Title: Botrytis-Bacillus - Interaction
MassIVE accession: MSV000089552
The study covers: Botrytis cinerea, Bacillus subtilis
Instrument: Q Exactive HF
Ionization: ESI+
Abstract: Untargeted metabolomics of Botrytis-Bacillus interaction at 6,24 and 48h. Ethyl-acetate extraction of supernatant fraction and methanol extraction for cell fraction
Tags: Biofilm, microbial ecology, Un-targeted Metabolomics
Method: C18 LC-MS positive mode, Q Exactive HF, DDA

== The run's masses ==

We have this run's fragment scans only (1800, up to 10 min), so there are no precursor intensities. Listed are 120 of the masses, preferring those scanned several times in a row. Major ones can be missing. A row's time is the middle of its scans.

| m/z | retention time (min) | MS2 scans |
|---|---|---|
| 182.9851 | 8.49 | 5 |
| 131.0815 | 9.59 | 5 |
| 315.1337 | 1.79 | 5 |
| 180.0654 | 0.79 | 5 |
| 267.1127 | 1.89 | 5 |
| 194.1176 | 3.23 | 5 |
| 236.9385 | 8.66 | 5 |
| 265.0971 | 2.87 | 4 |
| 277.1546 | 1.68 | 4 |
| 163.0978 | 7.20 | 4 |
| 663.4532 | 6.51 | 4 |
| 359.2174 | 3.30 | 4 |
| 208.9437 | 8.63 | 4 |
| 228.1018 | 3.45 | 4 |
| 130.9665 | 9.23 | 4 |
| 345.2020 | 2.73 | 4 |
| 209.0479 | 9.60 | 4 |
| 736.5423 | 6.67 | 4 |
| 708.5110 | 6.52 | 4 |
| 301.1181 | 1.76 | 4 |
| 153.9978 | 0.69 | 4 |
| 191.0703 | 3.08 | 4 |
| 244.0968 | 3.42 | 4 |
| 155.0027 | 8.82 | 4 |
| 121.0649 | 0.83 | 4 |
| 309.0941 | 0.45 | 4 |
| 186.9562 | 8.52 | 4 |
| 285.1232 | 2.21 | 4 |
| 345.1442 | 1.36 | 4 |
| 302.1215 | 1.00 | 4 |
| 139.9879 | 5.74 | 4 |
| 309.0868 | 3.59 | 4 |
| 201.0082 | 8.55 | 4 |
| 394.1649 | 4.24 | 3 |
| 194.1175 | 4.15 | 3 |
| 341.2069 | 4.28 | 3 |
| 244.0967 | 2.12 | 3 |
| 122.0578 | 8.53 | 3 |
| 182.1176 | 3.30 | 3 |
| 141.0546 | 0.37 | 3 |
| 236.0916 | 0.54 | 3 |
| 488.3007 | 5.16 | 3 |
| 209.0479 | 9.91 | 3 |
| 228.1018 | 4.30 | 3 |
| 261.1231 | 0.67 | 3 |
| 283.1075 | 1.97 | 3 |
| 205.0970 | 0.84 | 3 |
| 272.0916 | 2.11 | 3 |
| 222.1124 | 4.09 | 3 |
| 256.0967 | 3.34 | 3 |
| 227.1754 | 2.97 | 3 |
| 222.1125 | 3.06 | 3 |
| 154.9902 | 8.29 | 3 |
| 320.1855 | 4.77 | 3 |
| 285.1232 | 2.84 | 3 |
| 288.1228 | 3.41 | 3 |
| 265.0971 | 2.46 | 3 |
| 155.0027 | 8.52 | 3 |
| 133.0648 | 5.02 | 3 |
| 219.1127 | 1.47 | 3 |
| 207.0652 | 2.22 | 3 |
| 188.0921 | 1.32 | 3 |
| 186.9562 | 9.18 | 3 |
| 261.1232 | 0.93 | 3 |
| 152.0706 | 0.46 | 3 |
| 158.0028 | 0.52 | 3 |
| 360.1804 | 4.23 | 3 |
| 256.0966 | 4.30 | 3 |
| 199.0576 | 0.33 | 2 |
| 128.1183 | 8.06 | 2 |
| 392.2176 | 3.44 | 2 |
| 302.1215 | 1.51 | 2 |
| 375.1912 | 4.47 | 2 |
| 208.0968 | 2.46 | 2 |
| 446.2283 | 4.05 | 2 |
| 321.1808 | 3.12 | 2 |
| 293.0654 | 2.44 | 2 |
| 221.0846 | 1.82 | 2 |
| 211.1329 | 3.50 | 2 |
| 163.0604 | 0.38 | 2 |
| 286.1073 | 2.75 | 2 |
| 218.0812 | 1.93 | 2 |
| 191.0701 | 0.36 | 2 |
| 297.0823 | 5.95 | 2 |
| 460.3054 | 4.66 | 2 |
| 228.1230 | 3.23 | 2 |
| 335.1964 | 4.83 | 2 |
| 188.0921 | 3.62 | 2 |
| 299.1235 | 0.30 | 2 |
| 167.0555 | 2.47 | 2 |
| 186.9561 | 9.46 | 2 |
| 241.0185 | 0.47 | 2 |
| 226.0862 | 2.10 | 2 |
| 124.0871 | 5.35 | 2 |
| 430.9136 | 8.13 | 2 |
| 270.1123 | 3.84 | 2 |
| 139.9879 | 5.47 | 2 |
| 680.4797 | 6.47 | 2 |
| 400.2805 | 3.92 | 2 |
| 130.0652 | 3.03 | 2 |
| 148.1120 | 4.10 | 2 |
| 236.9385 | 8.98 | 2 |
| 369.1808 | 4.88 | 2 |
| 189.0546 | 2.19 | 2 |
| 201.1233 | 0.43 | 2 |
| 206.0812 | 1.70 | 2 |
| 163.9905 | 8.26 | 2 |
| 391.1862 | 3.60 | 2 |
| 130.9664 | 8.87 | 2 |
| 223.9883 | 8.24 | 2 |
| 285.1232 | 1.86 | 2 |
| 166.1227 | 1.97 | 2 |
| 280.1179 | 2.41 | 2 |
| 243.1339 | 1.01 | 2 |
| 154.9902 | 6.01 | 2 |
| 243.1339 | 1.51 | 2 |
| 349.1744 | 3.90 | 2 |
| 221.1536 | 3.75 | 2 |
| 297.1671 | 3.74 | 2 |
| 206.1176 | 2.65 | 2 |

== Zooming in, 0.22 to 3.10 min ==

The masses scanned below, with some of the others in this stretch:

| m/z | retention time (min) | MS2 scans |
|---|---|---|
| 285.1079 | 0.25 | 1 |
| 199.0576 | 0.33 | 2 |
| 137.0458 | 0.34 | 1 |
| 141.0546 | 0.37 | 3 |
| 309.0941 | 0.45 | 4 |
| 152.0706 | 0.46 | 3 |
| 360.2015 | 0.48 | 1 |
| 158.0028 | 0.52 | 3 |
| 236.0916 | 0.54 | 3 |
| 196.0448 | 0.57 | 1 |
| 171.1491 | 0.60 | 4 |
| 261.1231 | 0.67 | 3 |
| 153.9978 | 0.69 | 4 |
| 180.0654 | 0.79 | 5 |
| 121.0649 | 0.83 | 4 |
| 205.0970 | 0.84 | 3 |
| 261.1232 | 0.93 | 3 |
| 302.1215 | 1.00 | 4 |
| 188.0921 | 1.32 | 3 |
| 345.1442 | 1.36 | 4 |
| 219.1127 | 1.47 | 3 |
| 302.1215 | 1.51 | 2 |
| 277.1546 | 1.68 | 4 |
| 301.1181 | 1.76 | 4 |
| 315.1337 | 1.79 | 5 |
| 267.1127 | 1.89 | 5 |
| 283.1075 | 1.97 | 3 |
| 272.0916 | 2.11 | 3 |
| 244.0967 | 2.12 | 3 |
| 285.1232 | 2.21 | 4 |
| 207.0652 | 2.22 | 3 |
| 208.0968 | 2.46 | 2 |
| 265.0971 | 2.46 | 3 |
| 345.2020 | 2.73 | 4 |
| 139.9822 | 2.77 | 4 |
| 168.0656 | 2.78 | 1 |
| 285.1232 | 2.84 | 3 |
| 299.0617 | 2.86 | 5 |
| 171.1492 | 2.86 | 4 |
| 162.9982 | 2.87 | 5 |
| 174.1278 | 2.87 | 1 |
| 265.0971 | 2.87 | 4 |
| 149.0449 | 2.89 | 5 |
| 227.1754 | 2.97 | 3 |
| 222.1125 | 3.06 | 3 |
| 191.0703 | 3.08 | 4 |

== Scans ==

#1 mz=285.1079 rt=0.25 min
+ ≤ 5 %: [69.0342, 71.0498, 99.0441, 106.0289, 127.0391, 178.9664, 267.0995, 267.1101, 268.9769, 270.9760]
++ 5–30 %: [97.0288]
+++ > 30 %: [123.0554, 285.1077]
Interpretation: C12H17N2O6+; most likely C12H17N2O6 as [M]+. No structure assigned. Likely class: Organooxygen compounds.
Chance of each structure for C12H17N2O6 [M]+: NC(=O)c1ccc[n+](C2OC(CO)C(O)C(O)C2O)c1 (in silico): 0.13 | NC(=O)c1ccc[n+](CC2OC(O)C(O)C(O)C2O)c1 (in silico): 0.06 | something else: 0.81
Fragment ions: 97.0288 = C5H5O2+ | 123.0554 = C6H7N2O+ | 127.0391 = C6H7O3+ | 285.1077 = C12H17N2O6+ (precursor)

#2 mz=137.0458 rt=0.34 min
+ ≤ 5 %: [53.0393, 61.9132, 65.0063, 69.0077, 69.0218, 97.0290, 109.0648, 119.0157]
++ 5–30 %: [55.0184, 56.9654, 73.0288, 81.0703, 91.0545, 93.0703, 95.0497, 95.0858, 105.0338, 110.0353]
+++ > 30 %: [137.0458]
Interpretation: C5H5N4O+; most likely C5H4N4O as [M+H]+. No structure assigned.

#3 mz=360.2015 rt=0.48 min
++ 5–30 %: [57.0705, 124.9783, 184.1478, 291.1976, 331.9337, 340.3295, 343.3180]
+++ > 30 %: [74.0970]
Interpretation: Best ion formula, uncertain: C17H30NO7+. A better scan would help confirm this.
Fragment ions: 57.0705 = C4H9+ | 74.0970 = C4H12N+

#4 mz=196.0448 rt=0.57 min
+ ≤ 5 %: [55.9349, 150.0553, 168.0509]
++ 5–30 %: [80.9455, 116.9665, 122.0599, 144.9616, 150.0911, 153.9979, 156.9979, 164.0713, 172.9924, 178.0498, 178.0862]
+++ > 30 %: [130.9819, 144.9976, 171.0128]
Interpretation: Precursor loses C3H6 to 153.9979. Formula: undetermined. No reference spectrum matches.

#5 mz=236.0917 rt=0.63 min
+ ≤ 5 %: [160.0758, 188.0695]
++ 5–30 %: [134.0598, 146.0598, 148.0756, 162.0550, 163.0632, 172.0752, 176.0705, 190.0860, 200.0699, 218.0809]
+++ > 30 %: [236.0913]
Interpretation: C12H14NO4+; most likely C12H13NO4 as [M+H]+. No structure assigned.
Fragment ions: 134.0598 = C8H8NO+ | 146.0598 = C9H8NO+ | 148.0756 = C9H10NO+ | 160.0758 = C10H10NO+ | 162.0550 = C9H8NO2+ | 163.0632 = C9H9NO2+• | 172.0752 = C11H10NO+ | 176.0705 = C10H10NO2+ | 190.0860 = C11H12NO2+ | 218.0809 = C12H12NO3+ | 236.0913 = C12H14NO4+ (precursor)

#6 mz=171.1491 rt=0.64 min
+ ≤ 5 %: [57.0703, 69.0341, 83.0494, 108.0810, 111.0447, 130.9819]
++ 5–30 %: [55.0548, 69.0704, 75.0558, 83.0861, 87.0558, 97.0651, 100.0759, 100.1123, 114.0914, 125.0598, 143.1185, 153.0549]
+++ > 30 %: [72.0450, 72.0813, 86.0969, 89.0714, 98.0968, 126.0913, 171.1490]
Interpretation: C9H19N2O+; most likely C9H18N2O as [M+H]+. No structure assigned.
Chance of each structure for C9H18N2O [M+H]+: 3-Cyclohexyl-1,1-dimethylurea, CN(C)C(=O)NC1CCCCC1: 0.36 | something else: 0.64
Fragment ions: 55.0548 = C4H7+ | 69.0704 = C5H9+ | 72.0450 = C3H6NO+ | 72.0813 = C4H10N+ | 75.0558 = C2H7N2O+ | 83.0861 = C6H11+ | 86.0969 = C5H12N+ | 87.0558 = C3H7N2O+ | 89.0714 = C3H9N2O+ | 97.0651 = C6H9O+ | 98.0968 = C6H12N+ | 100.0759 = C5H10NO+ | 100.1123 = C6H14N+ | 114.0914 = C6H12NO+ | 126.0913 = C7H12NO+ | 143.1185 = C7H15N2O+ | 171.1490 = C9H19N2O+ (precursor)

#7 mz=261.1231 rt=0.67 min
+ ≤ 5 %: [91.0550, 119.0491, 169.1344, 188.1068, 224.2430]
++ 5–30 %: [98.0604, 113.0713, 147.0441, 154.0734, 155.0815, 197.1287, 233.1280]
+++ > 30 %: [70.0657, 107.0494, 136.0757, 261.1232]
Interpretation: Putatively cyclo(tyrosyl-prolyl) (C14H16N2O3, [M+H]+): O=C1C(Cc2ccc(O)cc2)N=C(O)C2CCCN12. Class: Carboxylic acids and derivatives.
Fragment ions: 70.0657 = C4H8N+ pyrrolinium (proline/pyrrolidine immonium) | 98.0604 = C5H8NO+ | 107.0494 = C7H7O+ hydroxybenzyl | 113.0713 = C5H9N2O+ | 119.0491 = C8H7O+ | 136.0757 = C8H10NO+ tyrosine immonium | 147.0441 = C9H7O2+ | 155.0815 = C7H11N2O2+ | 188.1068 = C12H14NO+ | 233.1280 = C13H17N2O2+ | 261.1232 = C14H17N2O3+ (precursor)

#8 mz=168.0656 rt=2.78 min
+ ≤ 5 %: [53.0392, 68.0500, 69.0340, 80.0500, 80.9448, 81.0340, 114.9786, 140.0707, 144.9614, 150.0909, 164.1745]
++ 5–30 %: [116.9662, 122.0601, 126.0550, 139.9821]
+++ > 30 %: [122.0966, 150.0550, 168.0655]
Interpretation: C8H10NO3+; most likely C8H9NO3 as [M+H]+. No structure assigned.
Fragment ions: 53.0392 = C4H5+ | 68.0500 = C4H6N+ | 69.0340 = C4H5O+ | 80.0500 = C5H6N+ | 81.0340 = C5H5O+ | 122.0601 = C7H8NO+ | 126.0550 = C6H8NO2+ | 140.0707 = C7H10NO2+ | 150.0550 = C8H8NO2+ | 168.0655 = C8H10NO3+ (precursor)

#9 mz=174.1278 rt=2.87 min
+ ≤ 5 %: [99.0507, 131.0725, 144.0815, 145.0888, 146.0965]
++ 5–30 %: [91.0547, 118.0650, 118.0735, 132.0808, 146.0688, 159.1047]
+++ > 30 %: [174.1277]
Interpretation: C12H16N+; most likely C12H15N as [M+H]+. No structure assigned.
Chance of each structure for C12H15N [M+H]+: 2,2,4-Trimethyl-1,2-dihydroquinoline, CC1=CC(C)(C)Nc2ccccc21: 0.23 | something else: 0.77
Fragment ions: 91.0547 = C7H7+ | 118.0650 = C8H8N+ | 131.0725 = C9H9N+• | 132.0808 = C9H10N+ | 144.0815 = C10H10N+ | 145.0888 = C10H11N+• | 146.0965 = C10H12N+ | 159.1047 = C11H13N+• | 174.1277 = C12H16N+ (precursor)

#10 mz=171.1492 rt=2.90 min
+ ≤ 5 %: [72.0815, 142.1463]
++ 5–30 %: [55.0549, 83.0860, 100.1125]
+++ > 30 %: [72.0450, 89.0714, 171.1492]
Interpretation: C9H19N2O+; most likely C9H18N2O as [M+H]+. No structure assigned.
Chance of each structure for C9H18N2O [M+H]+: 3-Cyclohexyl-1,1-dimethylurea, CN(C)C(=O)NC1CCCCC1: 0.28 | something else: 0.72
Fragment ions: 55.0549 = C4H7+ | 72.0450 = C3H6NO+ | 83.0860 = C6H11+ | 89.0714 = C3H9N2O+ | 100.1125 = C6H14N+ | 171.1492 = C9H19N2O+ (precursor)

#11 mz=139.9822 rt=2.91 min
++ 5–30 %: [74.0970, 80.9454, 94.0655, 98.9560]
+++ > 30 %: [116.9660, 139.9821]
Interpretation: Reads as inorganic or metal-containing ion.

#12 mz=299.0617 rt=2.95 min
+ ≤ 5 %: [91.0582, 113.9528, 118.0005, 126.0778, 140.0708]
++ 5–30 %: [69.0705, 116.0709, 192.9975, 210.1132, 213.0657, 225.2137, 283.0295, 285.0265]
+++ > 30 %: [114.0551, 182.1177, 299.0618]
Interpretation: Best ion formula, uncertain: C12H16N2O3PS+. A better scan would help confirm this.

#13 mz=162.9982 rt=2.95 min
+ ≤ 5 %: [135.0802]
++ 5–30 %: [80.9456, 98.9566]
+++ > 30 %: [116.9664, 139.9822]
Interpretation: Reads as inorganic or metal-containing ion.

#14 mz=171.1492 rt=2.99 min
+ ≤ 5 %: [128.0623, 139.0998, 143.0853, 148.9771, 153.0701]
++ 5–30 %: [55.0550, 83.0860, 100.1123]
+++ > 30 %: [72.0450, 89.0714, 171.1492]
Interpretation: C9H19N2O+; most likely C9H18N2O as [M+H]+. No structure assigned.
Chance of each structure for C9H18N2O [M+H]+: 3-Cyclohexyl-1,1-dimethylurea, CN(C)C(=O)NC1CCCCC1: 0.28 | something else: 0.72
Fragment ions: 55.0550 = C4H7+ | 72.0450 = C3H6NO+ | 83.0860 = C6H11+ | 89.0714 = C3H9N2O+ | 100.1123 = C6H14N+ | 171.1492 = C9H19N2O+ (precursor)

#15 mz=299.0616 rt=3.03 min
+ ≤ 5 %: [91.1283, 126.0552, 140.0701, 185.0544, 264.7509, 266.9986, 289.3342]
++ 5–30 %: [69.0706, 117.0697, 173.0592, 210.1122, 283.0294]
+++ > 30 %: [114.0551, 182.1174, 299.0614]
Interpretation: Best ion formula, uncertain: C12H16N2O3PS+. A better scan would help confirm this.

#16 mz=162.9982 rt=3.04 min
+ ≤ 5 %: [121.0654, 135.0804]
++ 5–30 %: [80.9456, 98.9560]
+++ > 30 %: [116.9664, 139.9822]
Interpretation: Reads as inorganic or metal-containing ion.

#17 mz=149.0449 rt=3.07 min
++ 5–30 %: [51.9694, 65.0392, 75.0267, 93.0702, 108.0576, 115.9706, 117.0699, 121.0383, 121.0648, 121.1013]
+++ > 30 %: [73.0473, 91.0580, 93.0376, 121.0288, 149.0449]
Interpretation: Formula: undetermined. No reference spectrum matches.

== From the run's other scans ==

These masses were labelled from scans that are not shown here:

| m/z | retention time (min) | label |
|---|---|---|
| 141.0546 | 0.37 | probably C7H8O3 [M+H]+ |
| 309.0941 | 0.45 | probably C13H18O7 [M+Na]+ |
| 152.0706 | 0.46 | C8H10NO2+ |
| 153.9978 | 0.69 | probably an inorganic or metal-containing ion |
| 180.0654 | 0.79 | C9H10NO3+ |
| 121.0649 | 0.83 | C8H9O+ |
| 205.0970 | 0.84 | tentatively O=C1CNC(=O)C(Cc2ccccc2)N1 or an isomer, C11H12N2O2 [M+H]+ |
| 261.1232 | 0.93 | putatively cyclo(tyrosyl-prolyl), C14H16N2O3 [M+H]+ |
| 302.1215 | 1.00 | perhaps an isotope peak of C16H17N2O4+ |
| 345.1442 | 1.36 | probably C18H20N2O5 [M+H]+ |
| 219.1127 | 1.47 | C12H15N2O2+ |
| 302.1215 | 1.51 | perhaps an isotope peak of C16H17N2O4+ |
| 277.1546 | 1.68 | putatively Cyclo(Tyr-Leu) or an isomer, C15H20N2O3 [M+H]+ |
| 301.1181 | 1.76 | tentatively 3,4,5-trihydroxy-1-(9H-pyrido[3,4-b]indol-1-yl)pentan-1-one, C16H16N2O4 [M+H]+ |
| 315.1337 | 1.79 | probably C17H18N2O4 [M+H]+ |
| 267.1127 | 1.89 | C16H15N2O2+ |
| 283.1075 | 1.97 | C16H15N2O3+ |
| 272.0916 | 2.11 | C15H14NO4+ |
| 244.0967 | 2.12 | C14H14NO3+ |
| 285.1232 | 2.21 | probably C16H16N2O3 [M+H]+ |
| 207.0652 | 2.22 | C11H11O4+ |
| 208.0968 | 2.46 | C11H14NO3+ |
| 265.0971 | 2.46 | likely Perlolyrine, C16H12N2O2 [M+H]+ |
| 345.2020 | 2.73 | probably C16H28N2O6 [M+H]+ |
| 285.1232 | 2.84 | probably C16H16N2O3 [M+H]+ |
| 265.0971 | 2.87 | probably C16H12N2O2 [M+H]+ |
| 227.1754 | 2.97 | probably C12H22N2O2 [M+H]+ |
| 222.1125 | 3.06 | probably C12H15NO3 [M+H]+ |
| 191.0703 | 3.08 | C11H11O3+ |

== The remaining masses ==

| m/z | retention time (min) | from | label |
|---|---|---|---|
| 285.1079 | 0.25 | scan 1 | probably C12H17N2O6 [M]+ |
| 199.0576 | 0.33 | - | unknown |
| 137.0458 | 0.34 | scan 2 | probably C5H4N4O [M+H]+ |
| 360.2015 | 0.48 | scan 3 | tentatively C17H30NO7+ |
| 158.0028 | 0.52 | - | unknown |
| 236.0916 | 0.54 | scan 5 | probably C12H13NO4 [M+H]+ |
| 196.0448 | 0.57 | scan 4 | unknown |
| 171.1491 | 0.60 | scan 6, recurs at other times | probably C9H18N2O [M+H]+ (perhaps background, or a peak's tail) |
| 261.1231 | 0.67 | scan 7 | putatively cyclo(tyrosyl-prolyl), C14H16N2O3 [M+H]+ |
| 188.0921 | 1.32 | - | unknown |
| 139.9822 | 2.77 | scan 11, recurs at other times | probably an inorganic or metal-containing ion (perhaps background, or a peak's tail) |
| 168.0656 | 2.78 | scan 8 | probably C8H9NO3 [M+H]+ |
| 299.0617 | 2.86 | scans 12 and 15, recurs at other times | tentatively C12H16N2O3PS+ (perhaps background, or a peak's tail) |
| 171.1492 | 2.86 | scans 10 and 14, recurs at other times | probably C9H18N2O [M+H]+ (perhaps background, or a peak's tail) |
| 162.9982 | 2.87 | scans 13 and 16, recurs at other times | probably an inorganic or metal-containing ion (perhaps background, or a peak's tail) |
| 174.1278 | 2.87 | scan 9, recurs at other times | probably C12H15N [M+H]+ (perhaps background, or a peak's tail) |
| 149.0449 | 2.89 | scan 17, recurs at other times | unknown (perhaps background, or a peak's tail) |